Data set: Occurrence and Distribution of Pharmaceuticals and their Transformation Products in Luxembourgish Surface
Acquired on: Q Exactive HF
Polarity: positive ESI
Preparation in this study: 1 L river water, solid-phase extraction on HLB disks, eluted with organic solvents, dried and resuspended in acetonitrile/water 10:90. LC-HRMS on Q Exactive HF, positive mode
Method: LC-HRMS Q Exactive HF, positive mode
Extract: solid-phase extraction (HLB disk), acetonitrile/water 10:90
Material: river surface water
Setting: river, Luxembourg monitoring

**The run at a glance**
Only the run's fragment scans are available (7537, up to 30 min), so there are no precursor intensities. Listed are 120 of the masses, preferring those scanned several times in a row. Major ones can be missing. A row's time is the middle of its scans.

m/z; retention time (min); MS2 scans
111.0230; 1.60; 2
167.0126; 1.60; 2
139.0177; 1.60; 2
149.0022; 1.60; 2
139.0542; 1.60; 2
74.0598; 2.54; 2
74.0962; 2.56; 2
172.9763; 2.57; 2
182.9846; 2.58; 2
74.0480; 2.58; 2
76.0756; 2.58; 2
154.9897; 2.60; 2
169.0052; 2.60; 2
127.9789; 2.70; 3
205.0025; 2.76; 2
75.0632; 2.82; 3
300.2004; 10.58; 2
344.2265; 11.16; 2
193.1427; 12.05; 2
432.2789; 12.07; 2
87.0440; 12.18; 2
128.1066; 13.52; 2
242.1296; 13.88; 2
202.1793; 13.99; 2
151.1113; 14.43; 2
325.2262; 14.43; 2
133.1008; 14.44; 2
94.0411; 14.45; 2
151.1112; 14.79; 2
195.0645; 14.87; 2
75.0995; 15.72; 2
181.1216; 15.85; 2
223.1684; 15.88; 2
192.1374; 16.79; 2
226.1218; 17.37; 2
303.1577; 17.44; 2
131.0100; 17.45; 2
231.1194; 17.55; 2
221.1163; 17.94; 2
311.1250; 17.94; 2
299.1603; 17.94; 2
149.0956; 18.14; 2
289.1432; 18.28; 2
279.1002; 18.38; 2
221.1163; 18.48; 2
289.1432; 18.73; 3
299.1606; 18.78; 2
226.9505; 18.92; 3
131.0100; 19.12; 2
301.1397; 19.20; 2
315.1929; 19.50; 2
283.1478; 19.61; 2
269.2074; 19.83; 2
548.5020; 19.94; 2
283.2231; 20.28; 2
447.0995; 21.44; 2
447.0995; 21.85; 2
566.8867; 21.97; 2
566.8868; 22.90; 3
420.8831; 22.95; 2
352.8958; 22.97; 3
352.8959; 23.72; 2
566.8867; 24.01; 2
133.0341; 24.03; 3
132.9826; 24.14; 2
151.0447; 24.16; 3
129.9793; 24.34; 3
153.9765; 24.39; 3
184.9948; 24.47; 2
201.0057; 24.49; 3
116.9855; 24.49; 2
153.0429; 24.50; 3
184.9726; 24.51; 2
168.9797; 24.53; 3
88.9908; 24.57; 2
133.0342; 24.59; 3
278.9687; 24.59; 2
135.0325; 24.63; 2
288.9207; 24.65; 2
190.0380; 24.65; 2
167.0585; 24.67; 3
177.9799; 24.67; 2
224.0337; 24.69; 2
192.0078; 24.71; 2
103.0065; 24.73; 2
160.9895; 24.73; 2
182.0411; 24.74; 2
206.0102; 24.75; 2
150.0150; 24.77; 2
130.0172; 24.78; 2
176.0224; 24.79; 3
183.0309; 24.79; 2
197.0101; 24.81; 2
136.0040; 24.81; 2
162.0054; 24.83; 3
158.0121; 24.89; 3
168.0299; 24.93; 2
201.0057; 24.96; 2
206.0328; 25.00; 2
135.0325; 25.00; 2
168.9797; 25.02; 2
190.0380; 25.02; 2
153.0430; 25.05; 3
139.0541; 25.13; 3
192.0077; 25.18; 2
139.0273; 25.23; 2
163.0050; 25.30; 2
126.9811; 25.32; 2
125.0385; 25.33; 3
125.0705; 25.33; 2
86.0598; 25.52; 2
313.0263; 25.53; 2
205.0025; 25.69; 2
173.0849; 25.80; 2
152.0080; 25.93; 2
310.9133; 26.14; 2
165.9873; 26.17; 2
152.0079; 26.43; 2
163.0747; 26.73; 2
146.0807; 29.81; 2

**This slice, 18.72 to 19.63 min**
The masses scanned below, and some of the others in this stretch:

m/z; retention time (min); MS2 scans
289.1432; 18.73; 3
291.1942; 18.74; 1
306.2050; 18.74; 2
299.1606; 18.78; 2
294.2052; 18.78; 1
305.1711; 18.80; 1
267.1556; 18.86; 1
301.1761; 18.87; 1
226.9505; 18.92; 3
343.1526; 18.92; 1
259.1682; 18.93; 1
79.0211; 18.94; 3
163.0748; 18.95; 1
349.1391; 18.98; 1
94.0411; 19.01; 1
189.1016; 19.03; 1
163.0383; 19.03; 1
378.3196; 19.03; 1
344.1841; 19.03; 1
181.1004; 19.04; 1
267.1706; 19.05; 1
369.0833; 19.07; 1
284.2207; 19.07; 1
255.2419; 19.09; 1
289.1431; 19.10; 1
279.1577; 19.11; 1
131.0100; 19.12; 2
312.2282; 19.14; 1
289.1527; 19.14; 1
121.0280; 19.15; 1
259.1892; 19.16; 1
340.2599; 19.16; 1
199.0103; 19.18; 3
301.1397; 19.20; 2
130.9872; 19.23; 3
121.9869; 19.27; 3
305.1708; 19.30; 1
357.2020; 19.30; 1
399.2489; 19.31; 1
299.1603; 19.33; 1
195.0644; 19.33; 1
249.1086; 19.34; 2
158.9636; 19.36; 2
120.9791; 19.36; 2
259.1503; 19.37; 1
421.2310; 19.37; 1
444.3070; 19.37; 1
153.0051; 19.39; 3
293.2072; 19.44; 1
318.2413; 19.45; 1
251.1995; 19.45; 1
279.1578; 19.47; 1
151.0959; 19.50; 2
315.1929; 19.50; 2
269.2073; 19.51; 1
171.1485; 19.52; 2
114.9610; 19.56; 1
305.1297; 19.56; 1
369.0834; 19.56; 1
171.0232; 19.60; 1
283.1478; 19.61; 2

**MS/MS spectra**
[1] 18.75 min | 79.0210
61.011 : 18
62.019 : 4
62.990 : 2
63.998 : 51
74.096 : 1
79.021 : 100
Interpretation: Best structure, with high confidence: Dimethyl sulfoxide, C[S+](C)[O-] (C2H6OS, [M+H]+). Estimated probability 0.90.
Possible structures for C2H6OS [M+H]+ (probability): Dimethyl sulfoxide, C[S+](C)[O-]: 0.90; other: 0.10
Peaks: 79.021 C2H7OS+ precursor; 61.011 C2H5S+

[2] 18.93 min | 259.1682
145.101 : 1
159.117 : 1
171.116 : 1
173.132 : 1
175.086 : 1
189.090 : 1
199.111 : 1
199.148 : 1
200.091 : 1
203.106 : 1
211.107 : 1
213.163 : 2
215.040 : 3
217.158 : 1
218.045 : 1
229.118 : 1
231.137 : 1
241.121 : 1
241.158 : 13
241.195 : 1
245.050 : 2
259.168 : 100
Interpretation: Best ion formula, uncertain: C17H23O2+. Estimated probability 0.73.
Peaks: 259.168 C17H23O2+ precursor; 241.158 C17H21O+; 231.137 C15H19O2+; 217.158 C15H21O+; 213.163 C16H21+; 203.106 C13H15O2+; 199.148 C15H19+; 199.111 C14H15O+; 189.090 C12H13O2+; 173.132 C13H17+; 171.116 C13H15+; 159.117 C12H15+; 145.101 C11H13+

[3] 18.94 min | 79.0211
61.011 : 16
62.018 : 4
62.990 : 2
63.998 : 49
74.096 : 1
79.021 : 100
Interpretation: Best structure, with high confidence: Dimethyl sulfoxide, C[S+](C)[O-] (C2H6OS, [M+H]+). Estimated probability 0.90.
Possible structures for C2H6OS [M+H]+ (probability): Dimethyl sulfoxide, C[S+](C)[O-]: 0.90; other: 0.10
Peaks: 79.021 C2H7OS+ precursor; 61.011 C2H5S+

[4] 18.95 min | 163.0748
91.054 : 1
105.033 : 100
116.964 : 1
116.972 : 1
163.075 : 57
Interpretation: C10H11O2+; most likely C10H10O2 as [M+H]+. No structure assigned. Estimated probability 0.88.
Possible structures for C10H10O2 [M+H]+ (probability): Allyl benzoate, C=CCOC(=O)c1ccccc1: 0.34; Benzoylacetone, CC(=O)CC(=O)c1ccccc1: 0.15; 1-hexa-1,3,5-triynoxybutan-2-ol, C#CC#CC#COCC(O)CC: 0.14; other: 0.37
Peaks: 163.075 C10H11O2+ precursor; 105.033 C7H5O+

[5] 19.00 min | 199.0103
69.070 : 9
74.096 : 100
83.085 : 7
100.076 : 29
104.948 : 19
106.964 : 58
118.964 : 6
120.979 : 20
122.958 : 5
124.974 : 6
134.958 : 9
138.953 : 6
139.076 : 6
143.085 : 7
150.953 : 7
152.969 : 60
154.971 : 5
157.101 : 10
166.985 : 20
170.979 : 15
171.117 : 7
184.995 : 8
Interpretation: Reads as nickel adduct ion (NiC4H13O5+). Estimated probability 0.73.

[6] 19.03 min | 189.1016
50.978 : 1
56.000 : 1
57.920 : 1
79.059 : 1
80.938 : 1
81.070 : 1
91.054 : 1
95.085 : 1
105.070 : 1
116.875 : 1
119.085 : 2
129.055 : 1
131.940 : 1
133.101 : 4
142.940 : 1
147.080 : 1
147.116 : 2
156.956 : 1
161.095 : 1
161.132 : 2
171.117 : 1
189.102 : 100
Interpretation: Low-mass fragments fit 133.101 C10H13+, 129.055 C6H9O3+, 119.085 C9H11+, 105.070 C8H9+, 95.085 C7H11+, 91.054 C7H7+, 81.070 C6H9+. Commonly read as 91.054 (benzyl or tropylium), though other structures fit.

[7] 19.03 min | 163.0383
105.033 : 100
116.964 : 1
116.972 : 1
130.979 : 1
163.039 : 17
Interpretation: Best ion formula, uncertain: C9H7O3+. Estimated probability 0.53.
Possible structures for C9H8O4 [M+H-H2O]+ (probability): 2-benzoyloxyacetic acid, O=C(O)COC(=O)c1ccccc1: 0.10; other: 0.90
Peaks: 163.039 C9H7O3+ precursor; 105.033 C7H5O+

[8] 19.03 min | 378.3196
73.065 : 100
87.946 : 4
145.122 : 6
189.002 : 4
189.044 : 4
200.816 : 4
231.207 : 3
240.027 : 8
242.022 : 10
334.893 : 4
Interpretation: Best ion formula, uncertain: C20H44NO5+. A better scan would help confirm this. Estimated probability 0.71.
Possible structures for C20H40O5 [M+NH4]+ (probability): 2-hydroxybutyl 9,10-dihydroxyhexadecanoate, CCCCCCC(O)C(O)CCCCCCCC(=O)OCC(O)CC: 0.15; (3-hydroxy-2-methylpropyl) 9,10-dihydroxyhexadecanoate, CCCCCCC(O)C(O)CCCCCCCC(=O)OCC(C)CO: 0.10; (3-hydroxy-2-methylpropyl) 10,16-dihydroxyhexadecanoate, CC(CO)COC(=O)CCCCCCCCC(O)CCCCCCO: 0.05; (3-hydroxy-2-methylpropyl) 9,16-dihydroxyhexadecanoate, CC(CO)COC(=O)CCCCCCCC(O)CCCCCCCO: 0.05; other: 0.65
Peaks: 145.122 C8H17O2+; 73.065 C4H9O+

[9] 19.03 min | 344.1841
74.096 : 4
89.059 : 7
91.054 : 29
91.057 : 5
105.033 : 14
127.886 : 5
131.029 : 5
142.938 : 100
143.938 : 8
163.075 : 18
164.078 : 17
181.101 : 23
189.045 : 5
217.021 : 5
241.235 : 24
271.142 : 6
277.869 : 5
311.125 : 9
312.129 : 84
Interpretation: Low-mass fragments fit 91.054 C7H7+, 89.059 C4H9O2+. Commonly read as 91.054 (benzyl or tropylium), though other structures fit.

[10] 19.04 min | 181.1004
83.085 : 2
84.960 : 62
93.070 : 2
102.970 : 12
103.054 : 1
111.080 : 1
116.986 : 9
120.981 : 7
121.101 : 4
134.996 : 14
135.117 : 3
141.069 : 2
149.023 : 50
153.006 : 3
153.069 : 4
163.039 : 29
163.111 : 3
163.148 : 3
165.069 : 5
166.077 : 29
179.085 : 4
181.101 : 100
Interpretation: Best ion formula, uncertain: C14H13+. May be an in-source fragment. Much of the strong signal is not assigned to this ion.

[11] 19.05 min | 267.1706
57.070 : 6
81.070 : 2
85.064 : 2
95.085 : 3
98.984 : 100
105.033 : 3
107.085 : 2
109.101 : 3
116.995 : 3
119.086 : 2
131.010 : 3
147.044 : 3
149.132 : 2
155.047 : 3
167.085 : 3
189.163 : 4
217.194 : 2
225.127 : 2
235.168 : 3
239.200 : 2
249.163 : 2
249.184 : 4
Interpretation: [M+H]+ of C12H27O4P, probably Tributyl phosphate, CCCCOP(=O)(OCCCC)OCCCC. Estimated probability 0.79. Class: Organic phosphoric acids and derivatives.
Possible structures for C12H27O4P [M+H]+ (probability): Tributyl phosphate, CCCCOP(=O)(OCCCC)OCCCC: 0.79; other: 0.21
Peaks: 98.984 H4O4P+; 57.070 C4H9+ (*CCCC)

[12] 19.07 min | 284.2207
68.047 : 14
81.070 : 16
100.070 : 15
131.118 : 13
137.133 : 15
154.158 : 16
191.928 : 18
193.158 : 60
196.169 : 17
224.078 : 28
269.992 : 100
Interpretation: Precursor loses C3H9NO2 to 193.158. Low-mass fragments fit 154.158 C10H20N+, 137.133 C10H17+, 81.070 C6H9+.

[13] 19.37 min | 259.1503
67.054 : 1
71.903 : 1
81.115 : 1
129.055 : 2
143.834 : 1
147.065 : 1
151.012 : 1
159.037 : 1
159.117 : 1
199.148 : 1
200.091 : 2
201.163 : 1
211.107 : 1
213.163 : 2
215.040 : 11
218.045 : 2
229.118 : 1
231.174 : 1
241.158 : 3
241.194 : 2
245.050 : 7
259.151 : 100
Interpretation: Low-mass fragments fit 159.117 C12H15+, 67.054 C5H7+.

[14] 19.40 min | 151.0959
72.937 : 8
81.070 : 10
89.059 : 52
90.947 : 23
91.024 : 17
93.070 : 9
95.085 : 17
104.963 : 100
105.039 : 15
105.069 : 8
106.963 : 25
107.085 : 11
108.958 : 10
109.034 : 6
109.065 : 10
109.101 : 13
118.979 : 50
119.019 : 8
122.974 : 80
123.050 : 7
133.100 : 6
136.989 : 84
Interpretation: C6H15O4+; most likely C6H14O4 as [M+H]+. No structure assigned. Much of the strong signal is not assigned to this ion.

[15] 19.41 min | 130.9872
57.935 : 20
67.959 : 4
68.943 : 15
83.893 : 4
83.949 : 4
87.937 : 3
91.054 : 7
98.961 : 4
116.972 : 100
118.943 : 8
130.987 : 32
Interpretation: Likely inorganic or metal-containing ion. Estimated probability 0.80.

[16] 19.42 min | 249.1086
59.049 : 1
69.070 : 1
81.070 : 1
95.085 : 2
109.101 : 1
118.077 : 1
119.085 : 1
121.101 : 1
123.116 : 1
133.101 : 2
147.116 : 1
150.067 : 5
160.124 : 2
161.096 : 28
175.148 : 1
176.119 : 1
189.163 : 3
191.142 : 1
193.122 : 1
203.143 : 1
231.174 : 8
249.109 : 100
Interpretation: Best ion formula, uncertain: C12H18NaO4+. Another ion of the same compound would help confirm this. Estimated probability 0.67.
Peaks: 249.109 C12H18NaO4+ precursor; 161.096 C11H13O+; 150.067 C9H10O2+•; 133.101 C10H13+; 119.085 C9H11+; 109.101 C8H13+; 95.085 C7H11+; 69.070 C5H9+; 59.049 C3H7O+

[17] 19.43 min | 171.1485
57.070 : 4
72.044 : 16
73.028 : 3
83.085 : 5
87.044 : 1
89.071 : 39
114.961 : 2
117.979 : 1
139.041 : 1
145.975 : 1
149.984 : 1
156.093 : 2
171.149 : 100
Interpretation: [M+H]+ of C9H18N2O, probably 3-Cyclohexyl-1,1-dimethylurea, CN(C)C(=O)NC1CCCCC1. Estimated probability 0.73.
Possible structures for C9H18N2O [M+H]+ (probability): 3-Cyclohexyl-1,1-dimethylurea, CN(C)C(=O)NC1CCCCC1: 0.73; other: 0.27
Peaks: 171.149 C9H19N2O+ precursor; 89.071 C3H9N2O+; 83.085 C6H11+ (*C1CCCCC1); 72.044 C3H6NO+; 57.070 C4H9+

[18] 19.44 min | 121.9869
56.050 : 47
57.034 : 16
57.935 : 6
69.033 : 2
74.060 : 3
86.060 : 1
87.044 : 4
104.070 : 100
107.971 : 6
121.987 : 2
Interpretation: Likely inorganic or metal-containing ion. A better scan would help confirm this. Estimated probability 0.78.

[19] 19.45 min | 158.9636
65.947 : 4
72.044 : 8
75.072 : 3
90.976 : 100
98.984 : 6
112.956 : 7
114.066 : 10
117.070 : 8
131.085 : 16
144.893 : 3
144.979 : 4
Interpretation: Likely salt cluster ion. Estimated probability 0.80.

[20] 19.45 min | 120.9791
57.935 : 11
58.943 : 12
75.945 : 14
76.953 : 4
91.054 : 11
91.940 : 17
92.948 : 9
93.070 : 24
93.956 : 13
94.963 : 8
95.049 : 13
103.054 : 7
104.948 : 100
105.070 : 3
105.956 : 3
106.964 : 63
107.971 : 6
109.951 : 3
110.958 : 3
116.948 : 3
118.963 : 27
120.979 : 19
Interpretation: Likely inorganic or metal-containing ion. Estimated probability 0.80.

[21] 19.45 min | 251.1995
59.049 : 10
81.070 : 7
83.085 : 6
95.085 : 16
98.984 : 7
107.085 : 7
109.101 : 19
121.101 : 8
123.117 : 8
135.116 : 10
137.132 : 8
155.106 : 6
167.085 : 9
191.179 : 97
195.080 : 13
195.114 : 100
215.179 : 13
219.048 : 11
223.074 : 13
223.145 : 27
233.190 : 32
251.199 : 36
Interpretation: C16H27O2+; most likely C16H26O2 as [M+H]+. No structure assigned. Estimated probability 0.96.
Possible structures for C16H26O2 [M+H]+ (probability): Sclareolide, CC1(C)CCCC2(C)C1CCC1(C)OC(=O)CC12: 0.35; CC1CCC2=C(CCCC2(C)C)C1(C)CC(=O)O: 0.06; CC1CCC2C(C)(C)CCCC23OC(=O)CC13C: 0.05; CC1CCC2C(C)(C)CCCC23CC(=O)OC13C: 0.05; CC1CC2C(C)(C)CCCC2(C)C2CC(=O)OC12: 0.04; other: 0.45
Peaks: 251.199 C16H27O2+ precursor; 233.190 C16H25O+; 215.179 C16H23+; 191.179 C14H23+; 155.106 C9H15O2+; 137.132 C10H17+; 135.116 C10H15+; 123.117 C9H15+; 121.101 C9H13+; 109.101 C8H13+; 107.085 C8H11+; 95.085 C7H11+; 83.085 C6H11+; 81.070 C6H9+; 59.049 C3H7O+

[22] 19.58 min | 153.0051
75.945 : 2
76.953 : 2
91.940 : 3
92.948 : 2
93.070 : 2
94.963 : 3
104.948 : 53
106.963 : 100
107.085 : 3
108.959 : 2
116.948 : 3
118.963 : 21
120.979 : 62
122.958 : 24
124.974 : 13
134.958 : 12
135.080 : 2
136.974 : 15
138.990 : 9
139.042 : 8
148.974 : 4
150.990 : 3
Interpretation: Likely inorganic or metal-containing ion. Estimated probability 0.80.

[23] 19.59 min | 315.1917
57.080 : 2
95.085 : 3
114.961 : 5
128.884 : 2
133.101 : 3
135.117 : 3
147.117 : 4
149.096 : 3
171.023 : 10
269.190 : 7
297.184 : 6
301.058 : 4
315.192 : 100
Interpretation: Low-mass fragments fit 149.096 C10H13O+, 147.117 C11H15+, 135.117 C10H15+, 133.101 C10H13+, 95.085 C7H11+.

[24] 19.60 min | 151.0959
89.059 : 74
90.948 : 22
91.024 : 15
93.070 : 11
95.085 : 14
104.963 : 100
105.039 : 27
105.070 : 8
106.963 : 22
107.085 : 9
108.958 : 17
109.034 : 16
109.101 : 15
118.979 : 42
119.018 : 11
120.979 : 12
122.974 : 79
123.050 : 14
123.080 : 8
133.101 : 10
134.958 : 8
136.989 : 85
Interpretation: C6H15O4+; most likely C6H14O4 as [M+H]+. No structure assigned. Much of the strong signal is not assigned to this ion.

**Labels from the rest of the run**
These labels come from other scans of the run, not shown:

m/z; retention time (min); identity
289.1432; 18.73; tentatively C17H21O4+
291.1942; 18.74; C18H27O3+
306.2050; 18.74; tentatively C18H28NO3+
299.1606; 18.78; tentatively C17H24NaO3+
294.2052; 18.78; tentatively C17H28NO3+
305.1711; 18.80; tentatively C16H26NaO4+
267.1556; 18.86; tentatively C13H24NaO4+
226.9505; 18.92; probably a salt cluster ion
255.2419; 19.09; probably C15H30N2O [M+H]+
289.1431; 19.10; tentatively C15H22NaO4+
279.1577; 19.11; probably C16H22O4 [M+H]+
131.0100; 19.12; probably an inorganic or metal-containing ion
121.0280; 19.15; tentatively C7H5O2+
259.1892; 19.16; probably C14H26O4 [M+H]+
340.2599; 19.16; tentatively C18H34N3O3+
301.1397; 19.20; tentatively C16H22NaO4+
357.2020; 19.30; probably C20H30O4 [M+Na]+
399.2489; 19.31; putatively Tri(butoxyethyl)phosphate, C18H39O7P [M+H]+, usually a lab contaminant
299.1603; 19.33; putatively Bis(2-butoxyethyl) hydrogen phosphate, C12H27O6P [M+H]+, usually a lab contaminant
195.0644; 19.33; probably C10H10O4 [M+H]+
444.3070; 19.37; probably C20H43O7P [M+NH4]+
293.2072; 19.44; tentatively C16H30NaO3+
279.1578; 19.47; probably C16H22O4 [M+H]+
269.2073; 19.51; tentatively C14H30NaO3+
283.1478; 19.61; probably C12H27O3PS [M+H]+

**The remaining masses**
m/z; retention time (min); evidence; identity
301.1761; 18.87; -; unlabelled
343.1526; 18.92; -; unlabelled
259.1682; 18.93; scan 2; tentatively C17H23O2+
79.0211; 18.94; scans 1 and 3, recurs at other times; Dimethyl sulfoxide, C2H6OS [M+H]+, usually a lab contaminant (perhaps background, or a peak's tail)
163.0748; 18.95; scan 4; probably C10H10O2 [M+H]+
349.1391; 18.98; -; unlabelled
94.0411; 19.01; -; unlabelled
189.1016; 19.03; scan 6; unlabelled
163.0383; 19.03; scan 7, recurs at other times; tentatively C9H7O3+ (perhaps background, or a peak's tail)
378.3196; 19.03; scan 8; tentatively C20H44NO5+
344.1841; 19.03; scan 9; unlabelled
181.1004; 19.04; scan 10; tentatively C14H13+ (the spectrum may be mixed)
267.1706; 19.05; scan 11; likely Tributyl phosphate, C12H27O4P [M+H]+, usually a lab contaminant
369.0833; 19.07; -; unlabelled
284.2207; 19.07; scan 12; unlabelled
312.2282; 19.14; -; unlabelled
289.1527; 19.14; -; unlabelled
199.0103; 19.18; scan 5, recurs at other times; probably a nickel adduct ion (perhaps background, or a peak's tail)
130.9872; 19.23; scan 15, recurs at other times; probably an inorganic or metal-containing ion (perhaps background, or a peak's tail)
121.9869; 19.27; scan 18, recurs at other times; probably an inorganic or metal-containing ion (perhaps background, or a peak's tail)
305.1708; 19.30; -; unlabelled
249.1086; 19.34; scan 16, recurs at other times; tentatively C12H18NaO4+ (perhaps background, or a peak's tail)
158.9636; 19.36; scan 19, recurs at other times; probably a salt cluster ion (perhaps background, or a peak's tail)
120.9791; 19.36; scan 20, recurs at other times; probably an inorganic or metal-containing ion (perhaps background, or a peak's tail)
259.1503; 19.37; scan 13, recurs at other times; unlabelled (perhaps background, or a peak's tail)
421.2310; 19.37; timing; probably [M+Na]+ of the molecule that gives 399.2489 (putatively Tri(butoxyethyl)phosphate), usually a lab contaminant
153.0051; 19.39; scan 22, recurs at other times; probably an inorganic or metal-containing ion (perhaps background, or a peak's tail)
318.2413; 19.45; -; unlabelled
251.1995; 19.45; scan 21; probably C16H26O2 [M+H]+
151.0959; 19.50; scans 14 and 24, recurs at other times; probably C6H14O4 [M+H]+ (the spectrum may be mixed) (perhaps background, or a peak's tail)
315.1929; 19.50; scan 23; unlabelled
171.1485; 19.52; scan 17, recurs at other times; likely 3-Cyclohexyl-1,1-dimethylurea, C9H18N2O [M+H]+ (perhaps background, or a peak's tail)
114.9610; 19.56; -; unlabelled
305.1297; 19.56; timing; probably [M+Na]+ of the molecule that gives 283.1478 (C12H27O3PS)
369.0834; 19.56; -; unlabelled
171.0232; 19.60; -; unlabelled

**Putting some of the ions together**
- At 19.31 min, 2 masses probably come from one molecule, putatively Tri(butoxyethyl)phosphate (C18H39O7P), usually a lab contaminant: 399.2489 [M+H]+ and 421.2310 [M+Na]+.
- At 19.61 min, 2 masses probably come from one molecule, C12H27O3PS: 283.1478 [M+H]+ and 305.1297 [M+Na]+.